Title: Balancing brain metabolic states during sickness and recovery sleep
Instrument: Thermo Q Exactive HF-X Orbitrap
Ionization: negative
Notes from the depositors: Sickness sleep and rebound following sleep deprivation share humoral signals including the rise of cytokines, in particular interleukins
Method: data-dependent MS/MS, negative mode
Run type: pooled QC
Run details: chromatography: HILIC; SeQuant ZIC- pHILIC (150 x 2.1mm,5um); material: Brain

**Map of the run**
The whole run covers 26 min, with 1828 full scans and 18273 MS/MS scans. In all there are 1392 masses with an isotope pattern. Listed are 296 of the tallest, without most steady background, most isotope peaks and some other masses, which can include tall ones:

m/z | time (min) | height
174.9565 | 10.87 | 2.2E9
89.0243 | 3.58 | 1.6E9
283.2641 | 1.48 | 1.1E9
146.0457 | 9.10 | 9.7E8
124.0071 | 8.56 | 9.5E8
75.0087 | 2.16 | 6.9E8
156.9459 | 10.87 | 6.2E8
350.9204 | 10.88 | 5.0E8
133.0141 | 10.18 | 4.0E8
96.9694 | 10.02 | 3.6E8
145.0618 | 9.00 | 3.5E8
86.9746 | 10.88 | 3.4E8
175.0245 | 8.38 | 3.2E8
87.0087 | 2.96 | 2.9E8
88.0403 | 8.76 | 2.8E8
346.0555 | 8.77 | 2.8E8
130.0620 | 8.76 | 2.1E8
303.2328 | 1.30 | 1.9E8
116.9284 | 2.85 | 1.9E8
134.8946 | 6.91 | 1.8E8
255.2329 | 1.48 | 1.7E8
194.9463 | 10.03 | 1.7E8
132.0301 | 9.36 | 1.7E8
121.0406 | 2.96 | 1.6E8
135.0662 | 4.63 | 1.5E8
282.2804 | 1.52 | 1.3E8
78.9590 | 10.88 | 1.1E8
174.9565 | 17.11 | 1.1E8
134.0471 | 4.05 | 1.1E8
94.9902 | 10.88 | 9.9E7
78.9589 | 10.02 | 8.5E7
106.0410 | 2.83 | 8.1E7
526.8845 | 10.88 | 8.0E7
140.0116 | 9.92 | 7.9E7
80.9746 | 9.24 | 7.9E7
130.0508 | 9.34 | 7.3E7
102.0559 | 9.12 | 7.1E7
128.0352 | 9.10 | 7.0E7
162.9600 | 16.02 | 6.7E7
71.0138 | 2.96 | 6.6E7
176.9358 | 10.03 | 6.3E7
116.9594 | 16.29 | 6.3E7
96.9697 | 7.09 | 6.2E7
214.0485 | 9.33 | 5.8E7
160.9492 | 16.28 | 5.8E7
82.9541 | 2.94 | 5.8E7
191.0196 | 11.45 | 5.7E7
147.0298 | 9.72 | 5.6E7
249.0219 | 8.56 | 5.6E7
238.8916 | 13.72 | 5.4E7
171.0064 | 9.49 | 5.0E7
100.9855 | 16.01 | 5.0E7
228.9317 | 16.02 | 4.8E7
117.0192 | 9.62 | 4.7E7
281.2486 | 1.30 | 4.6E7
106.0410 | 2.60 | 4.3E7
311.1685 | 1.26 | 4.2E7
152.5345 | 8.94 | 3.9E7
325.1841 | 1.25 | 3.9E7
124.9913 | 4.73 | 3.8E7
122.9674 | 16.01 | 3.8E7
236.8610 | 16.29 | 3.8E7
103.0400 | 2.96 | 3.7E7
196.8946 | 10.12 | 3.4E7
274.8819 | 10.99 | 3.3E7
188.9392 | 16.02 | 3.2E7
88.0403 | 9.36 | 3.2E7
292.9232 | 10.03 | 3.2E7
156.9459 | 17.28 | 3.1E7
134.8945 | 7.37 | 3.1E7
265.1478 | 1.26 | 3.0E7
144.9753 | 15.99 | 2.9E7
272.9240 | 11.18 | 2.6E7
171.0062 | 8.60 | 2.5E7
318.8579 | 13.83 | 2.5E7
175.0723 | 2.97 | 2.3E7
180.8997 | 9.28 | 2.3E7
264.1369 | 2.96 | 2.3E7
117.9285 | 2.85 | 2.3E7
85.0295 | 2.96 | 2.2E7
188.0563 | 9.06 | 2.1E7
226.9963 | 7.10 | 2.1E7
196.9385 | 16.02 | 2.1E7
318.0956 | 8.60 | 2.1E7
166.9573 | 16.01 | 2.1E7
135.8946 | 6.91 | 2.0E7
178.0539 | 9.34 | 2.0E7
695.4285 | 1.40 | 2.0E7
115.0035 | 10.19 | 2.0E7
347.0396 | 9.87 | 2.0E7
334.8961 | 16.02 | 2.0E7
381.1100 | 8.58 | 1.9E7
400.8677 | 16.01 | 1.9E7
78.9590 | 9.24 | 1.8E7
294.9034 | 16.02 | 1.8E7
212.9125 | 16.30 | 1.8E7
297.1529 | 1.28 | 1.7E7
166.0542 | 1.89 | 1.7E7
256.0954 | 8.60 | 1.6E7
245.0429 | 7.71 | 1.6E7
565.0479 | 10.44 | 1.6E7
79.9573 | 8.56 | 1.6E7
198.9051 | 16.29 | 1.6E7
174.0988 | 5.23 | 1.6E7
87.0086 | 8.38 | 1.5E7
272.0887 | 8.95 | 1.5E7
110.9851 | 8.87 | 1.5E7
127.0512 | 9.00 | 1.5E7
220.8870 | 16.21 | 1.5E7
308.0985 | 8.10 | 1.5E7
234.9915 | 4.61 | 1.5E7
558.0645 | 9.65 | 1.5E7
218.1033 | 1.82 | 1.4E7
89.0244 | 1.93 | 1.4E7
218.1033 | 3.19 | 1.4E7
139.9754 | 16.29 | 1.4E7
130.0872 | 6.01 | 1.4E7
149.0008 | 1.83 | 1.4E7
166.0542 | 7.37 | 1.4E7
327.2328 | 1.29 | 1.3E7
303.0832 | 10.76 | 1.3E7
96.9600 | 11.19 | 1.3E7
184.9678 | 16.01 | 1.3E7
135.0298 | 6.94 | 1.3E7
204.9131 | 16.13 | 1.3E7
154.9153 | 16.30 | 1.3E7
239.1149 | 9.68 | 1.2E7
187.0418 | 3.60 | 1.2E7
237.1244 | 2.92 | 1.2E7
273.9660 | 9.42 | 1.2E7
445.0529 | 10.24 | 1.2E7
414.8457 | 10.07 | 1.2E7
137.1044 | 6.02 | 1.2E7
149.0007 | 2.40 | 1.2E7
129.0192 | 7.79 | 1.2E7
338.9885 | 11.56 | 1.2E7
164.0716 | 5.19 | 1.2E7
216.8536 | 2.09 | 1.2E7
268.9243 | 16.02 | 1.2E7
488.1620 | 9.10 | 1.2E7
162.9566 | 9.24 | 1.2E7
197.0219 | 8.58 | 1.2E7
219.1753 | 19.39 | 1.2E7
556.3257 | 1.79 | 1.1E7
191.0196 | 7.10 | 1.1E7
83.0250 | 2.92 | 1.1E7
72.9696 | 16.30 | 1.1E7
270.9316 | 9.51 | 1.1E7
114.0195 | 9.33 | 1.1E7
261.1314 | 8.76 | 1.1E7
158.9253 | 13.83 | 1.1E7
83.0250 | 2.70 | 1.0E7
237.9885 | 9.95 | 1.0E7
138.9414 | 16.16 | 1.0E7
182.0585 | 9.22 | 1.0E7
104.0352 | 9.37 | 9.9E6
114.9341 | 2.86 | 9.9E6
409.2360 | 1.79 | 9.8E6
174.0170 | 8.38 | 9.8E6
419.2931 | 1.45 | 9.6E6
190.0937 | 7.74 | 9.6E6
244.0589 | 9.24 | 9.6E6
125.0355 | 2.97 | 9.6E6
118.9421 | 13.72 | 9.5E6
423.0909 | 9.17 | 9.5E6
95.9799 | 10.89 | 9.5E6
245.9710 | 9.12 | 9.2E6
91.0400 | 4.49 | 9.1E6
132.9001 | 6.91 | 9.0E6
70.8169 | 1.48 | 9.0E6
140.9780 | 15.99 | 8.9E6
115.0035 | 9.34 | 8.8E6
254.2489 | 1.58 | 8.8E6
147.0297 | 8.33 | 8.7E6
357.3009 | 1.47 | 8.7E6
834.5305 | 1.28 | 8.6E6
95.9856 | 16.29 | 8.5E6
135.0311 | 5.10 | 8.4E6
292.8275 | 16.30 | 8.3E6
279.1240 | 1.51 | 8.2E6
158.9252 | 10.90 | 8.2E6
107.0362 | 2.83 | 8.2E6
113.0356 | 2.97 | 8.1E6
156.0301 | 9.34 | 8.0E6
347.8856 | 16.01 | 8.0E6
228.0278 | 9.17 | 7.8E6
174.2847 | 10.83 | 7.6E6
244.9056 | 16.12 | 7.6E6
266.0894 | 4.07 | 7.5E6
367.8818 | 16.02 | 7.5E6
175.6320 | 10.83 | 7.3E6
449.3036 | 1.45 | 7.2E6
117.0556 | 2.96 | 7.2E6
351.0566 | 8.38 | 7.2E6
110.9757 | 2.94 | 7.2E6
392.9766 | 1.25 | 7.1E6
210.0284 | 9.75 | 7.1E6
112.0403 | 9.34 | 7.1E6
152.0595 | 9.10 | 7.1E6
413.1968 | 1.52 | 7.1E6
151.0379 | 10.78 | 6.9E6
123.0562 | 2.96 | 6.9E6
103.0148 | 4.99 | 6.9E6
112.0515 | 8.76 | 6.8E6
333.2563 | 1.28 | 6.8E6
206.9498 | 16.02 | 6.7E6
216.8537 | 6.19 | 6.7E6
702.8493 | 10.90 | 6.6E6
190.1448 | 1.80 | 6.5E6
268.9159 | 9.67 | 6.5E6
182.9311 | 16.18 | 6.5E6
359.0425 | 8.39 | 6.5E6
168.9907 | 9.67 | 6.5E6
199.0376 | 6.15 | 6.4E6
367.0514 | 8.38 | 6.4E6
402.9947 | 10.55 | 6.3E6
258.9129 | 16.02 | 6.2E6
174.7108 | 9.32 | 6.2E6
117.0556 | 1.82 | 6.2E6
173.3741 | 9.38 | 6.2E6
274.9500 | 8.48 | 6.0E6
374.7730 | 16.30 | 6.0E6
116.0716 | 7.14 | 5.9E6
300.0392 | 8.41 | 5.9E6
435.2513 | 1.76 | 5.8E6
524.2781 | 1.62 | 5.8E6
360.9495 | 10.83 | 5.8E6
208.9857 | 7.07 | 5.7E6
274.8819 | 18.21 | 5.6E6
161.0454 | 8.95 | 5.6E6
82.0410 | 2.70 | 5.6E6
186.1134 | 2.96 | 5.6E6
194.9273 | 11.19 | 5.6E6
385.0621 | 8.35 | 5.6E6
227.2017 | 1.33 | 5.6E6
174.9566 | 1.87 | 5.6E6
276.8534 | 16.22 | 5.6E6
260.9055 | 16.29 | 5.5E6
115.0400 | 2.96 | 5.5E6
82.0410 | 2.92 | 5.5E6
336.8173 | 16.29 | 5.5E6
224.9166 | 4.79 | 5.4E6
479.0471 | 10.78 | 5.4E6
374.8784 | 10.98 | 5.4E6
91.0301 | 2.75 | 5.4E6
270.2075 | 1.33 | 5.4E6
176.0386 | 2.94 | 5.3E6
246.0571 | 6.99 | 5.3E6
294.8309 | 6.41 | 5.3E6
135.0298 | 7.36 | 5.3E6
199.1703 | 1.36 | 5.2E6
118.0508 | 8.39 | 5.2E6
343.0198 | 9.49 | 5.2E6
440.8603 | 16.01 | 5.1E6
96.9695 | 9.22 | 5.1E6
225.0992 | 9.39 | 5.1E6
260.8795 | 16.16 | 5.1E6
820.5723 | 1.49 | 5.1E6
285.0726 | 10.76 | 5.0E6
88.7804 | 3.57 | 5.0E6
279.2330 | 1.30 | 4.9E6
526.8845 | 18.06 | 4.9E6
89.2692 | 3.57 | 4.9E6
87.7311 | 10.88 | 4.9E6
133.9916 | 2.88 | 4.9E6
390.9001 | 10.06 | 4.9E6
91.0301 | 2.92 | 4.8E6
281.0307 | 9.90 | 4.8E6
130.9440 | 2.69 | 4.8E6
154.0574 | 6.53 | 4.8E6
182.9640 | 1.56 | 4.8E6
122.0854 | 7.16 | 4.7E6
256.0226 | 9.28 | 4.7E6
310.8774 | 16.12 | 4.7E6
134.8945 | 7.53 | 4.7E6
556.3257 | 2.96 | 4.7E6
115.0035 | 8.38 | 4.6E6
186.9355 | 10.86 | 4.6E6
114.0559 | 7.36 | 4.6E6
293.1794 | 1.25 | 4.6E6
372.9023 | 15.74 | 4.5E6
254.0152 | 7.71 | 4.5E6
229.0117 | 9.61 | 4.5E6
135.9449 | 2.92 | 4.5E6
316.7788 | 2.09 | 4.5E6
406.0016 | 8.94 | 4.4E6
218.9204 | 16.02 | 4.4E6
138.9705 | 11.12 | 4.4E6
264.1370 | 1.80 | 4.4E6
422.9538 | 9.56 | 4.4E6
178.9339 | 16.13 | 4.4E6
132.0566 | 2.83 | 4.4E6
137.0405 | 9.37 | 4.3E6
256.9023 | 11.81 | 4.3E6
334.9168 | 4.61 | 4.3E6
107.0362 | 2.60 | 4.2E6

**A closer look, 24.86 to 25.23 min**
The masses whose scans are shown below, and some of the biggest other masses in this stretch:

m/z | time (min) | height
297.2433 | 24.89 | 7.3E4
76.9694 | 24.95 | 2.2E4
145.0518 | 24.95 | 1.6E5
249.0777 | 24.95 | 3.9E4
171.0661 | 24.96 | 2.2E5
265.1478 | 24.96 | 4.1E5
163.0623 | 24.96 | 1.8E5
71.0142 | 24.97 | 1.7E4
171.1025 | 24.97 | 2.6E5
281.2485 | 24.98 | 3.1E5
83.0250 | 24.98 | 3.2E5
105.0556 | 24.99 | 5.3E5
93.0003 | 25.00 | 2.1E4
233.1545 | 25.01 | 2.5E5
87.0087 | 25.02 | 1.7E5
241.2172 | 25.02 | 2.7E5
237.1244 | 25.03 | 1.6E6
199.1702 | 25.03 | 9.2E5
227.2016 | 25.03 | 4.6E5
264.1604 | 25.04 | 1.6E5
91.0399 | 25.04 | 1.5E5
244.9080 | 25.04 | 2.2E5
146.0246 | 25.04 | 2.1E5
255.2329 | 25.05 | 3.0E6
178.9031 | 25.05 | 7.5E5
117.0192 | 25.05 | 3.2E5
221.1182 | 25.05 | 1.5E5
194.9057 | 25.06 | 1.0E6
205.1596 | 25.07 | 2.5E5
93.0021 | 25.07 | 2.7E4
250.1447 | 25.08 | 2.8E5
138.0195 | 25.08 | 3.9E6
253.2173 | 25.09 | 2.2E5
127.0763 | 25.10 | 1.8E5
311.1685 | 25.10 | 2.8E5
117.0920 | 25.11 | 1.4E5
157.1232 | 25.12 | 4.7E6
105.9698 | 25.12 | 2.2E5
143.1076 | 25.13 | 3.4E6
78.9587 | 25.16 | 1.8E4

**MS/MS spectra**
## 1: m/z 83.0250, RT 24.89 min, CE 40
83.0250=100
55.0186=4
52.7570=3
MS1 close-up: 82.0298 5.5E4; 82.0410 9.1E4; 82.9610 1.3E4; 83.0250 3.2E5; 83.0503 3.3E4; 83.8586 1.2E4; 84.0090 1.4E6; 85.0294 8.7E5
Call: Composition C3H3N2O-; not identified further. A better scan would help confirm this.

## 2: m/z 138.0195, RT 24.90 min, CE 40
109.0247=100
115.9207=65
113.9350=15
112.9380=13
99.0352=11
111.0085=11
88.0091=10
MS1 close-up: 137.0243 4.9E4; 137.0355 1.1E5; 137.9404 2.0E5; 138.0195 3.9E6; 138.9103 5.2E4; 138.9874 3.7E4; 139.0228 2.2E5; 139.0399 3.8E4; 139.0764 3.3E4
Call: Ion C6H4NO3-, likely [M-H]- of C6H5NO3; structure open. Some main peaks are unassigned, so the spectrum may be mixed.

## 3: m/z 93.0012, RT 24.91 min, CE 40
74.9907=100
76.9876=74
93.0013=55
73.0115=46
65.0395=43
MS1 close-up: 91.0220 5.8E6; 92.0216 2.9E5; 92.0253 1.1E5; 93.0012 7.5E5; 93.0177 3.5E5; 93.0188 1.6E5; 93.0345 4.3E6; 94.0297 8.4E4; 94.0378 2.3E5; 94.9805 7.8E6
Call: Ion formula probably C2H5O2S-. This ion alone may not settle the call. The spectrum may be mixed.

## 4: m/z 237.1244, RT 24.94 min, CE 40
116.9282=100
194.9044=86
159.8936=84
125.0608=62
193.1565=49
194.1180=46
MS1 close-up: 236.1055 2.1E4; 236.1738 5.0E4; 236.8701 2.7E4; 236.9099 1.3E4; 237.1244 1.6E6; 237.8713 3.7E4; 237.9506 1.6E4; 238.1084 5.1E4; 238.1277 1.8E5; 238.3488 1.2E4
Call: Ion C12H17N2O3-, likely [M-H]- of C12H18N2O3; structure open. Some main peaks are unassigned, so the spectrum may be mixed.

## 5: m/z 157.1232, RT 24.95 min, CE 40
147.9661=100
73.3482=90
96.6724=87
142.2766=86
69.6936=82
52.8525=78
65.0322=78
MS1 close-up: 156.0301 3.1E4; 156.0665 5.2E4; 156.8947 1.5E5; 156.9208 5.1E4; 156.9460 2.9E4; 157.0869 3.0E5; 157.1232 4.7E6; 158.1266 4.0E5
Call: Composition C9H17O2-; not identified further. A better scan would help confirm this. Some main peaks are unassigned, so the spectrum may be mixed.

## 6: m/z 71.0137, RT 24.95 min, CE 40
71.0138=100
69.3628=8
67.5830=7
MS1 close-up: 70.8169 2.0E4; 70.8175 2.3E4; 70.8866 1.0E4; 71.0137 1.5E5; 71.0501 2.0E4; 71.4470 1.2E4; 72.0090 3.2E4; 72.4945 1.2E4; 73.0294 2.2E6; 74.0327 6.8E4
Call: Composition C3H3O2-; not identified further. May be an in-source fragment.

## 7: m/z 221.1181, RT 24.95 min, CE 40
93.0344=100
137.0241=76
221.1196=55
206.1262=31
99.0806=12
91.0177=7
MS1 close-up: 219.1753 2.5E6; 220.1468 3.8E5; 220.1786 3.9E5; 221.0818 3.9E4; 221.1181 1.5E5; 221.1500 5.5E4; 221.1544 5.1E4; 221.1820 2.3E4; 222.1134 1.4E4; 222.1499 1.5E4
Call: [M-H]- of C13H18O3; a weak lead is Hexyl salicylate, CCCCCCOC(=O)c1ccccc1O or something close to it. The spectrum may be mixed.
Peak formulas, by exact mass: 93.0344 C6H5O- (C7H12O2 lost) | 99.0806 C6H11O- (C7H6O2 lost) | 137.0241 C7H5O3- (C6H12 lost) | 221.1196 C13H17O3- precursor
Ranked candidates for C13H18O3 [M-H]-: Hexyl salicylate, CCCCCCOC(=O)c1ccccc1O: 0.41 | something else: 0.59

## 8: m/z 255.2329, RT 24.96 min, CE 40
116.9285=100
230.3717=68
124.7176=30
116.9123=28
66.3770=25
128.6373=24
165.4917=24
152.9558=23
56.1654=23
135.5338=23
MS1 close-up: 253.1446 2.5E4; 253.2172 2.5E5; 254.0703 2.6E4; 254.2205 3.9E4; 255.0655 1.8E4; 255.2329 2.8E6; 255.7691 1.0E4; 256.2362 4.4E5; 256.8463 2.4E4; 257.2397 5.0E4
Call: Composition C16H31O2-; not identified further. Some main peaks are unassigned, so the spectrum may be mixed.

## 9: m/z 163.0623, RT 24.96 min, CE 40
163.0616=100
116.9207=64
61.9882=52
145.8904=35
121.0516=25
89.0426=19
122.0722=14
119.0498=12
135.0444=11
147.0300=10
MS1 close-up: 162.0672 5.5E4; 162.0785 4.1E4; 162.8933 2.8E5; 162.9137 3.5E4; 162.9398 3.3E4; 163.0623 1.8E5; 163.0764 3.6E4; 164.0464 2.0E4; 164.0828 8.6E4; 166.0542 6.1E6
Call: Losses from the precursor: C2H2O to 121.0516. Formula: undetermined. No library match. The spectrum may be mixed.

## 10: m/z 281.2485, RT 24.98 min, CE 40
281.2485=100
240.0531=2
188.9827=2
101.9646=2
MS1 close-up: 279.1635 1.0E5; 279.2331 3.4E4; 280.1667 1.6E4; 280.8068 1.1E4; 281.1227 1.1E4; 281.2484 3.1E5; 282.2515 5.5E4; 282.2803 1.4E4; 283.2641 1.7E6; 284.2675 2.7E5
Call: Composition C18H33O2-; not identified further.

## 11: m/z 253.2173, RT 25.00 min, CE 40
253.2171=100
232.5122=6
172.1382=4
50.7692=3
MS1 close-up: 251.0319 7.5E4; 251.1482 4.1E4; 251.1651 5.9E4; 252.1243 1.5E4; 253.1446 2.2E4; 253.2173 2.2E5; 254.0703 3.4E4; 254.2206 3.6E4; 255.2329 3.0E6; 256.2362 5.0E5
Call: Composition C16H29O2-; not identified further. A better scan would help confirm this.

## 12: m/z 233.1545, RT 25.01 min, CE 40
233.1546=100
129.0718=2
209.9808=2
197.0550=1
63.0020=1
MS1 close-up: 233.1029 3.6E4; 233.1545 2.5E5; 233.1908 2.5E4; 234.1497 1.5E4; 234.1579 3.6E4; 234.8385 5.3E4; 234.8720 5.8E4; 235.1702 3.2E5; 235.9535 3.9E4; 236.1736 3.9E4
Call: Composition C15H21O2-; not identified further.

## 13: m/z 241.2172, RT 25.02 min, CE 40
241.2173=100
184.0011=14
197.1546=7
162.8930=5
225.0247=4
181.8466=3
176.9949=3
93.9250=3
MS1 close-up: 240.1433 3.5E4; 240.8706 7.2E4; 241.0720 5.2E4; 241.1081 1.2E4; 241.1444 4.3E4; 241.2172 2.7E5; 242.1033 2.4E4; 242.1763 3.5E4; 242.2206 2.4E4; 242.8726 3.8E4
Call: Ion C15H29O2-, likely [M-H]- of C15H30O2; structure open.

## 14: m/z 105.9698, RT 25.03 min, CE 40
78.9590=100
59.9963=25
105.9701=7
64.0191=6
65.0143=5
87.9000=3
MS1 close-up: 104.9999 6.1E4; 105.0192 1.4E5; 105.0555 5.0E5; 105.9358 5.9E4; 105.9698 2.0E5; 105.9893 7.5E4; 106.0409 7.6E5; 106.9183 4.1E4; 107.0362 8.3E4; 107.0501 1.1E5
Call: Losses from the precursor: HCN to 78.9590. Formula: undetermined. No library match. The spectrum may be mixed.

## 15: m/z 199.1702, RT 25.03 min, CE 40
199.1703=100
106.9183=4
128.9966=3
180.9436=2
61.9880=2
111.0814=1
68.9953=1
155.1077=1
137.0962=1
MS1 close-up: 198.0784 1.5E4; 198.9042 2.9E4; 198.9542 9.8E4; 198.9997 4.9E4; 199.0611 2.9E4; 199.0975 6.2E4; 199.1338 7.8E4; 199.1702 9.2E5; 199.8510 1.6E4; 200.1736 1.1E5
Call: Composition C12H23O2-; not identified further.

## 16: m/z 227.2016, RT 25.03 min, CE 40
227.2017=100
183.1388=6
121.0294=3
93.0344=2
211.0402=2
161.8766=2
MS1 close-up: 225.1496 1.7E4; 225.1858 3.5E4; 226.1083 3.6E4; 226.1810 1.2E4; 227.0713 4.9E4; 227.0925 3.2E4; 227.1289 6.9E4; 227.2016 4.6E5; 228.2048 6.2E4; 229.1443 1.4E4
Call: Ion C14H27O2-, likely [M-H]- of C14H28O2; structure open.

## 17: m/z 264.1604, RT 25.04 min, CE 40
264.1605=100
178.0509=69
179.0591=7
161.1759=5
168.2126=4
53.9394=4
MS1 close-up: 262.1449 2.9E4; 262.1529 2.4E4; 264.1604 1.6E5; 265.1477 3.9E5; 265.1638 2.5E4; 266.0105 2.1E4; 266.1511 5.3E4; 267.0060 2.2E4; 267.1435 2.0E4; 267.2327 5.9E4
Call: Ion C15H22NO3-, likely [M-H]- of C15H23NO3; structure open.
Peak formulas, by exact mass: 178.0509 C9H8NO3- (C6H14 lost) | 179.0591 C9H9NO3-• | 264.1605 C15H22NO3- precursor

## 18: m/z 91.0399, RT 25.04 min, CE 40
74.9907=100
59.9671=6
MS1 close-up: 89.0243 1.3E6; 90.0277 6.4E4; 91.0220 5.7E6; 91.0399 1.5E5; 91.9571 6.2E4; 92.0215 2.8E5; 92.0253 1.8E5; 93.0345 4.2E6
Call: Ion formula probably C3H7O3-. A better scan would help confirm this. Some main peaks are unassigned, so the spectrum may be mixed. The spectrum may be mixed.

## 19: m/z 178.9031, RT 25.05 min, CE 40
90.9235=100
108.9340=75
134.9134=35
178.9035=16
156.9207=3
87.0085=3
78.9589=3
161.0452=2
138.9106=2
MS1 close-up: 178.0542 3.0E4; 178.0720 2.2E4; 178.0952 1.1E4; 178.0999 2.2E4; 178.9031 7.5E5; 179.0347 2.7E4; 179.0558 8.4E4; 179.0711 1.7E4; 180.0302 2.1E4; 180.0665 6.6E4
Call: Likely inorganic or metal-containing ion.

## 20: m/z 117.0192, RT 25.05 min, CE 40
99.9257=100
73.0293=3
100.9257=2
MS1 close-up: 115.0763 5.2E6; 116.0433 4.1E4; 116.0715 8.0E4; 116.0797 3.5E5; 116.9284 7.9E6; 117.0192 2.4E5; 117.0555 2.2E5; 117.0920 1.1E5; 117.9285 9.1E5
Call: Composition C4H5O4-; not identified further. The spectrum may be mixed.

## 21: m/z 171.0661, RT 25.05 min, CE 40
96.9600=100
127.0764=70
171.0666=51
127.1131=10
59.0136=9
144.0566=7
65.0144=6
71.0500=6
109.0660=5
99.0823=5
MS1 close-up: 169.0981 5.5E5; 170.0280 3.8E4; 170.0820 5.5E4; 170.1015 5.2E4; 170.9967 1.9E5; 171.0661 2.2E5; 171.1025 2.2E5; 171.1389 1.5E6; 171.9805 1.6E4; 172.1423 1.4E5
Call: Composition C8H11O4-; not identified further. The spectrum may be mixed.

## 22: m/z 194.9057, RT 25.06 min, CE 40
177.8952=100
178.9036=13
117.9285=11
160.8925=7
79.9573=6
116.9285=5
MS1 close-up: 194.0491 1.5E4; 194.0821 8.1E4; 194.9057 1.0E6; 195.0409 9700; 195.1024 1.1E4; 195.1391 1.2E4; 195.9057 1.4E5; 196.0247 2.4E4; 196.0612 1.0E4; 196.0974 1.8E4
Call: Likely inorganic or metal-containing ion.

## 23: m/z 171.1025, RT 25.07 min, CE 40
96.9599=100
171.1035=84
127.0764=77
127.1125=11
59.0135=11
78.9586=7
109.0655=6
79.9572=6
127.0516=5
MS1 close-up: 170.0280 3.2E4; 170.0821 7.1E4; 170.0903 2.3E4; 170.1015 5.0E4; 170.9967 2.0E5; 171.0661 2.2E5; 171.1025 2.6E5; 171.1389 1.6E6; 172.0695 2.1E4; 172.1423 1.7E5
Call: Ion formula probably C9H15O3-. The spectrum may be mixed.

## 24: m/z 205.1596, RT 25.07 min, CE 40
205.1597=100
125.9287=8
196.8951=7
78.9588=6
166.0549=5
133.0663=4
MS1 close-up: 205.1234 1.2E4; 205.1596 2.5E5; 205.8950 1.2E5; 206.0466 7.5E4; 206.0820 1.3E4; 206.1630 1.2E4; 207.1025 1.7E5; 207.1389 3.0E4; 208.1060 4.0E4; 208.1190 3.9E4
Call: Ion formula probably C14H21O-. This spectrum alone may not be enough to confirm it.

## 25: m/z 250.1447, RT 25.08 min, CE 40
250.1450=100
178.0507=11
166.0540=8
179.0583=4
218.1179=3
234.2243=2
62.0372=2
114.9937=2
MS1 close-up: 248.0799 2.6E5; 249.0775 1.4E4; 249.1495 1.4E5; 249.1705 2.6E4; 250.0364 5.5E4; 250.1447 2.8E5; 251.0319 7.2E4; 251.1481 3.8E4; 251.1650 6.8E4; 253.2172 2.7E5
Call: Ion C14H20NO3-, likely [M-H]- of C14H21NO3; structure open.
Peak formulas, by exact mass: 178.0507 C9H8NO3- (C5H12 lost) | 179.0583 C9H9NO3-• | 218.1179 C13H16NO2- (CH4O lost) | 250.1450 C14H20NO3- precursor

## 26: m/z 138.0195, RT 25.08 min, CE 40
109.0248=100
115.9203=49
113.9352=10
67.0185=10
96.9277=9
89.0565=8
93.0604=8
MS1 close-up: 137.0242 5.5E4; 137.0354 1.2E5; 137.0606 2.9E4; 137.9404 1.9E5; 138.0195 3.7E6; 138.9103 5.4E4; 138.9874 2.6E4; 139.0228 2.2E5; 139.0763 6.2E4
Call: Ion C6H4NO3-, likely [M-H]- of C6H5NO3; structure open. Some main peaks are unassigned, so the spectrum may be mixed.

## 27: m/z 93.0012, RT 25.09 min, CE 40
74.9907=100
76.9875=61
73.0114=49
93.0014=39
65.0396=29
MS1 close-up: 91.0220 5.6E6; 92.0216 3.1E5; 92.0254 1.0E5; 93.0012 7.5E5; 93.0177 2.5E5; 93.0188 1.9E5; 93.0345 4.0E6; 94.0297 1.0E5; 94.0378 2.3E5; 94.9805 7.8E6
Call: Ion formula probably C2H5O2S-. This ion alone may not settle the call. The spectrum may be mixed.

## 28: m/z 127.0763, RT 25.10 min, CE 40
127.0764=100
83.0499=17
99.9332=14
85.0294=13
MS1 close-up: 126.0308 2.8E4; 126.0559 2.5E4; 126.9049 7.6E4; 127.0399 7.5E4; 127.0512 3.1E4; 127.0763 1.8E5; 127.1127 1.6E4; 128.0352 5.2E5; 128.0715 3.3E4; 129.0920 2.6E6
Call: Ion C7H11O2-, likely [M-H]- of C7H12O2; structure open. The spectrum may be mixed.
Peak formulas, by exact mass: 83.0499 C5H7O- (C2H4O lost) | 85.0294 C4H5O2- (C3H6 lost) | 127.0764 C7H11O2- precursor
Ranked candidates for C7H12O2 [M-H]-: 2-heptenoic acid, CCCCC=CC(=O)O: 0.18 | Cyclohexanecarboxylic acid, O=C(O)C1CCCCC1: 0.15 | 3-Methyl-2-hexenoic acid, CCCC(C)=CC(=O)O: 0.06 | something else: 0.61

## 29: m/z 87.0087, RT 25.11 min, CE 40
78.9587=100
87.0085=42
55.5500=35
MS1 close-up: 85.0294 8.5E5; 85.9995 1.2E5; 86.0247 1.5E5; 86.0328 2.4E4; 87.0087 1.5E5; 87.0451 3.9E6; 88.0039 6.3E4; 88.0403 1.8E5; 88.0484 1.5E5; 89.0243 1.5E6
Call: Composition C3H3O3-; not identified further. A better scan would help confirm this. The spectrum may be mixed.

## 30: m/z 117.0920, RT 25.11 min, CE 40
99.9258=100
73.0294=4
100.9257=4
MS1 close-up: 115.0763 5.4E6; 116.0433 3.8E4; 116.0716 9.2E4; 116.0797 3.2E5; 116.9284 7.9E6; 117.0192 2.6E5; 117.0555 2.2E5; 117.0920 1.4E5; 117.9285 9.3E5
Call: Ion formula probably C6H13O2-. The spectrum may be mixed.

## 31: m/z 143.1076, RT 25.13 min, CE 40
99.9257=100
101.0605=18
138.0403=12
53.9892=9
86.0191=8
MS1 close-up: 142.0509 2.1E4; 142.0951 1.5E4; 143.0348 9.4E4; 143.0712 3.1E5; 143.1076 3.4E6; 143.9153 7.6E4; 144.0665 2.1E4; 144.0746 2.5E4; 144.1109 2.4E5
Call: Ion C8H15O2-, likely [M-H]- of C8H16O2; structure open. Some main peaks are unassigned, so the spectrum may be mixed.

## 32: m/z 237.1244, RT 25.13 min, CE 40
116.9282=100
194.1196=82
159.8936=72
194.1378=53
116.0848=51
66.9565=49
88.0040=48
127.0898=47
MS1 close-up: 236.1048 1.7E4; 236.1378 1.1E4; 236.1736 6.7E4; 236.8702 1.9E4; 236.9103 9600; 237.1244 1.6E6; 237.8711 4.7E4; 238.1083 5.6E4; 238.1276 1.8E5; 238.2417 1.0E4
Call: Ion formula probably C12H17N2O3-. Some main peaks are unassigned, so the spectrum may be mixed.

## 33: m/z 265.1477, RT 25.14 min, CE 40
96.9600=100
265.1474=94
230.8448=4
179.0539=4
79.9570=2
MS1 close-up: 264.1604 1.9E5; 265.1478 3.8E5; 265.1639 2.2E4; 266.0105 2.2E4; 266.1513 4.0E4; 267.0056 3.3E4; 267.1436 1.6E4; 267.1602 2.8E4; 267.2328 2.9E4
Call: Likely Dodecyl sulfate, CCCCCCCCCCCCOS(=O)(=O)O or a close isomer (C12H26O4S, [M-H]-). Likely class: Organic sulfuric acids and derivatives.
Peak formulas, by exact mass: 96.9600 HO4S- (C12H24 lost) | 265.1474 C12H25O4S- precursor

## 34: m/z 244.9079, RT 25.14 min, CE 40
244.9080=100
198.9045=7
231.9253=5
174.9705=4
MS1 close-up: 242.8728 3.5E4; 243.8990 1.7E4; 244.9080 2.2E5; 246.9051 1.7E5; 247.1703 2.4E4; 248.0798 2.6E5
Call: Ion formula probably C8Cl3N2O-.

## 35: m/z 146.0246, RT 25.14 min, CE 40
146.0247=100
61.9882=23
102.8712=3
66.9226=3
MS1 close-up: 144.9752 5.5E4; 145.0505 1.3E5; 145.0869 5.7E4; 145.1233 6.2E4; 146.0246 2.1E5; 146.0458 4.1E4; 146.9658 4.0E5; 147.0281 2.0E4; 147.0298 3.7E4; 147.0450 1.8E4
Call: Composition C8H4NO2-; not identified further.

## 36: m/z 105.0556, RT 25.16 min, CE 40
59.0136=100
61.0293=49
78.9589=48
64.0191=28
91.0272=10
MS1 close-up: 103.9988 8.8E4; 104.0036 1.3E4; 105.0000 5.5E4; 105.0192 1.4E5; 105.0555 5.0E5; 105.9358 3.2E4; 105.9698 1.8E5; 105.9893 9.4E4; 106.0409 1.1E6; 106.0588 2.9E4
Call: Losses from the precursor: C2H6O to 59.0136. Formula: undetermined. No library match.

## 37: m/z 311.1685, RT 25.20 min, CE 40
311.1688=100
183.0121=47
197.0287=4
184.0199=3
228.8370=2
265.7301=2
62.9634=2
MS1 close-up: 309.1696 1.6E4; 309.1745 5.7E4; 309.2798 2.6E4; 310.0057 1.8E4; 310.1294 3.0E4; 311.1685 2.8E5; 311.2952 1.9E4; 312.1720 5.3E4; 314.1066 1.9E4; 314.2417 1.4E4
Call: Ion C17H27O3S-, likely [M-H]- of C17H28O3S; structure open.
Peak formulas, by exact mass: 183.0121 C8H7O3S- (C9H20 lost) | 311.1688 C17H27O3S- precursor
Ranked candidates for C17H28O3S [M-H]-: 4-undecan-3-ylbenzenesulfonic acid, CCCCCCCCC(CC)c1ccc(S(=O)(=O)O)cc1: 0.13 | 4-undecan-6-ylbenzenesulfonic acid, CCCCCC(CCCCC)c1ccc(S(=O)(=O)O)cc1: 0.11 | C11-LAS, CCCCCCC(CCCC)c1ccc(S(=O)(=O)O)cc1: 0.07 | 4-undecan-2-ylbenzenesulfonic acid, CCCCCCCCCC(C)c1ccc(S(=O)(=O)O)cc1: 0.07 | something else: 0.62

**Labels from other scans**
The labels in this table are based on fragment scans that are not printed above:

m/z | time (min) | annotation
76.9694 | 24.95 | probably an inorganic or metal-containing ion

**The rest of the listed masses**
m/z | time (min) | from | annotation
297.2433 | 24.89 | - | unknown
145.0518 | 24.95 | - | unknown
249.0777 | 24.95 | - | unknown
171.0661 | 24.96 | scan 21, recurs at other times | probably C8H11O4- (the spectrum may be mixed) (perhaps background, or a peak's tail)
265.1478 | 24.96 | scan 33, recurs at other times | likely Dodecyl sulfate or an isomer, C12H26O4S [M-H]-, usually a lab contaminant (perhaps background, or a peak's tail)
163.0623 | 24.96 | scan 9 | unknown
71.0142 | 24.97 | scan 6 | probably C3H3O2-
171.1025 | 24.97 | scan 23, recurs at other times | tentatively C9H15O3- (the spectrum may be mixed) (perhaps background, or a peak's tail)
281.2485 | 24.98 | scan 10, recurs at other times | probably C18H33O2- (perhaps background, or a peak's tail)
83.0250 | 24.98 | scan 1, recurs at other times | probably C3H3N2O- (perhaps background, or a peak's tail)
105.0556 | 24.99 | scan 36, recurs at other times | unknown (perhaps background, or a peak's tail)
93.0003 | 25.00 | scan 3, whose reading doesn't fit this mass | unknown
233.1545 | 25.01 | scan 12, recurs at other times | probably C15H21O2- (perhaps background, or a peak's tail)
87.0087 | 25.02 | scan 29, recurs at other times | probably C3H3O3- (the spectrum may be mixed) (perhaps background, or a peak's tail)
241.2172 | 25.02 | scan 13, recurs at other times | probably C15H30O2 [M-H]- (perhaps background, or a peak's tail)
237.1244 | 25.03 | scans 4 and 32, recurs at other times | probably C12H18N2O3 [M-H]- (the spectrum may be mixed) (perhaps background, or a peak's tail)
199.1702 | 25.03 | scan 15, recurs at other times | probably C12H23O2- (perhaps background, or a peak's tail)
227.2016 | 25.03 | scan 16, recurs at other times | probably C14H28O2 [M-H]- (perhaps background, or a peak's tail)
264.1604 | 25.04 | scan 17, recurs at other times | probably C15H23NO3 [M-H]- (perhaps background, or a peak's tail)
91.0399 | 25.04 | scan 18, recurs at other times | tentatively C3H7O3- (the spectrum may be mixed) (perhaps background, or a peak's tail)
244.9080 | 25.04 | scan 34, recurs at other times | tentatively C8Cl3N2O- (perhaps background, or a peak's tail)
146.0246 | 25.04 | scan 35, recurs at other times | probably C8H4NO2- (perhaps background, or a peak's tail)
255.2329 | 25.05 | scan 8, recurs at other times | probably C16H31O2- (the spectrum may be mixed) (perhaps background, or a peak's tail)
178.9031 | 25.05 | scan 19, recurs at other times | probably an inorganic or metal-containing ion (perhaps background, or a peak's tail)
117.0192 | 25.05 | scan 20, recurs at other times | probably C4H5O4- (the spectrum may be mixed) (perhaps background, or a peak's tail)
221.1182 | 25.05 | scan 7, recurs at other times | tentatively Hexyl salicylate or an isomer, C13H18O3 [M-H]- (the spectrum may be mixed) (perhaps background, or a peak's tail)
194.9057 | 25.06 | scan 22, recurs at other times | probably an inorganic or metal-containing ion (perhaps background, or a peak's tail)
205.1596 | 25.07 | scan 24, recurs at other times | tentatively C14H21O- (perhaps background, or a peak's tail)
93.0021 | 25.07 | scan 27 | tentatively C2H5O2S- (the spectrum may be mixed)
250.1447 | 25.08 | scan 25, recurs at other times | probably C14H21NO3 [M-H]- (perhaps background, or a peak's tail)
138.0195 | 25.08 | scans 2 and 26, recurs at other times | probably C6H5NO3 [M-H]- (the spectrum may be mixed) (perhaps background, or a peak's tail)
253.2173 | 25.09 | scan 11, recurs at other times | probably C16H29O2- (perhaps background, or a peak's tail)
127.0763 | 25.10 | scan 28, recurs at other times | probably C7H12O2 [M-H]- (the spectrum may be mixed) (perhaps background, or a peak's tail)
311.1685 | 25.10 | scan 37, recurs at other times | probably C17H28O3S [M-H]- (perhaps background, or a peak's tail)
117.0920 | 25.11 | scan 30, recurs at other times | tentatively C6H13O2- (the spectrum may be mixed) (perhaps background, or a peak's tail)
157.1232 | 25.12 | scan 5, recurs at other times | probably C9H17O2- (the spectrum may be mixed) (perhaps background, or a peak's tail)
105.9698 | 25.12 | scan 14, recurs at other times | unknown (perhaps background, or a peak's tail)
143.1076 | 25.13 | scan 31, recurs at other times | probably C8H16O2 [M-H]- (the spectrum may be mixed) (perhaps background, or a peak's tail)
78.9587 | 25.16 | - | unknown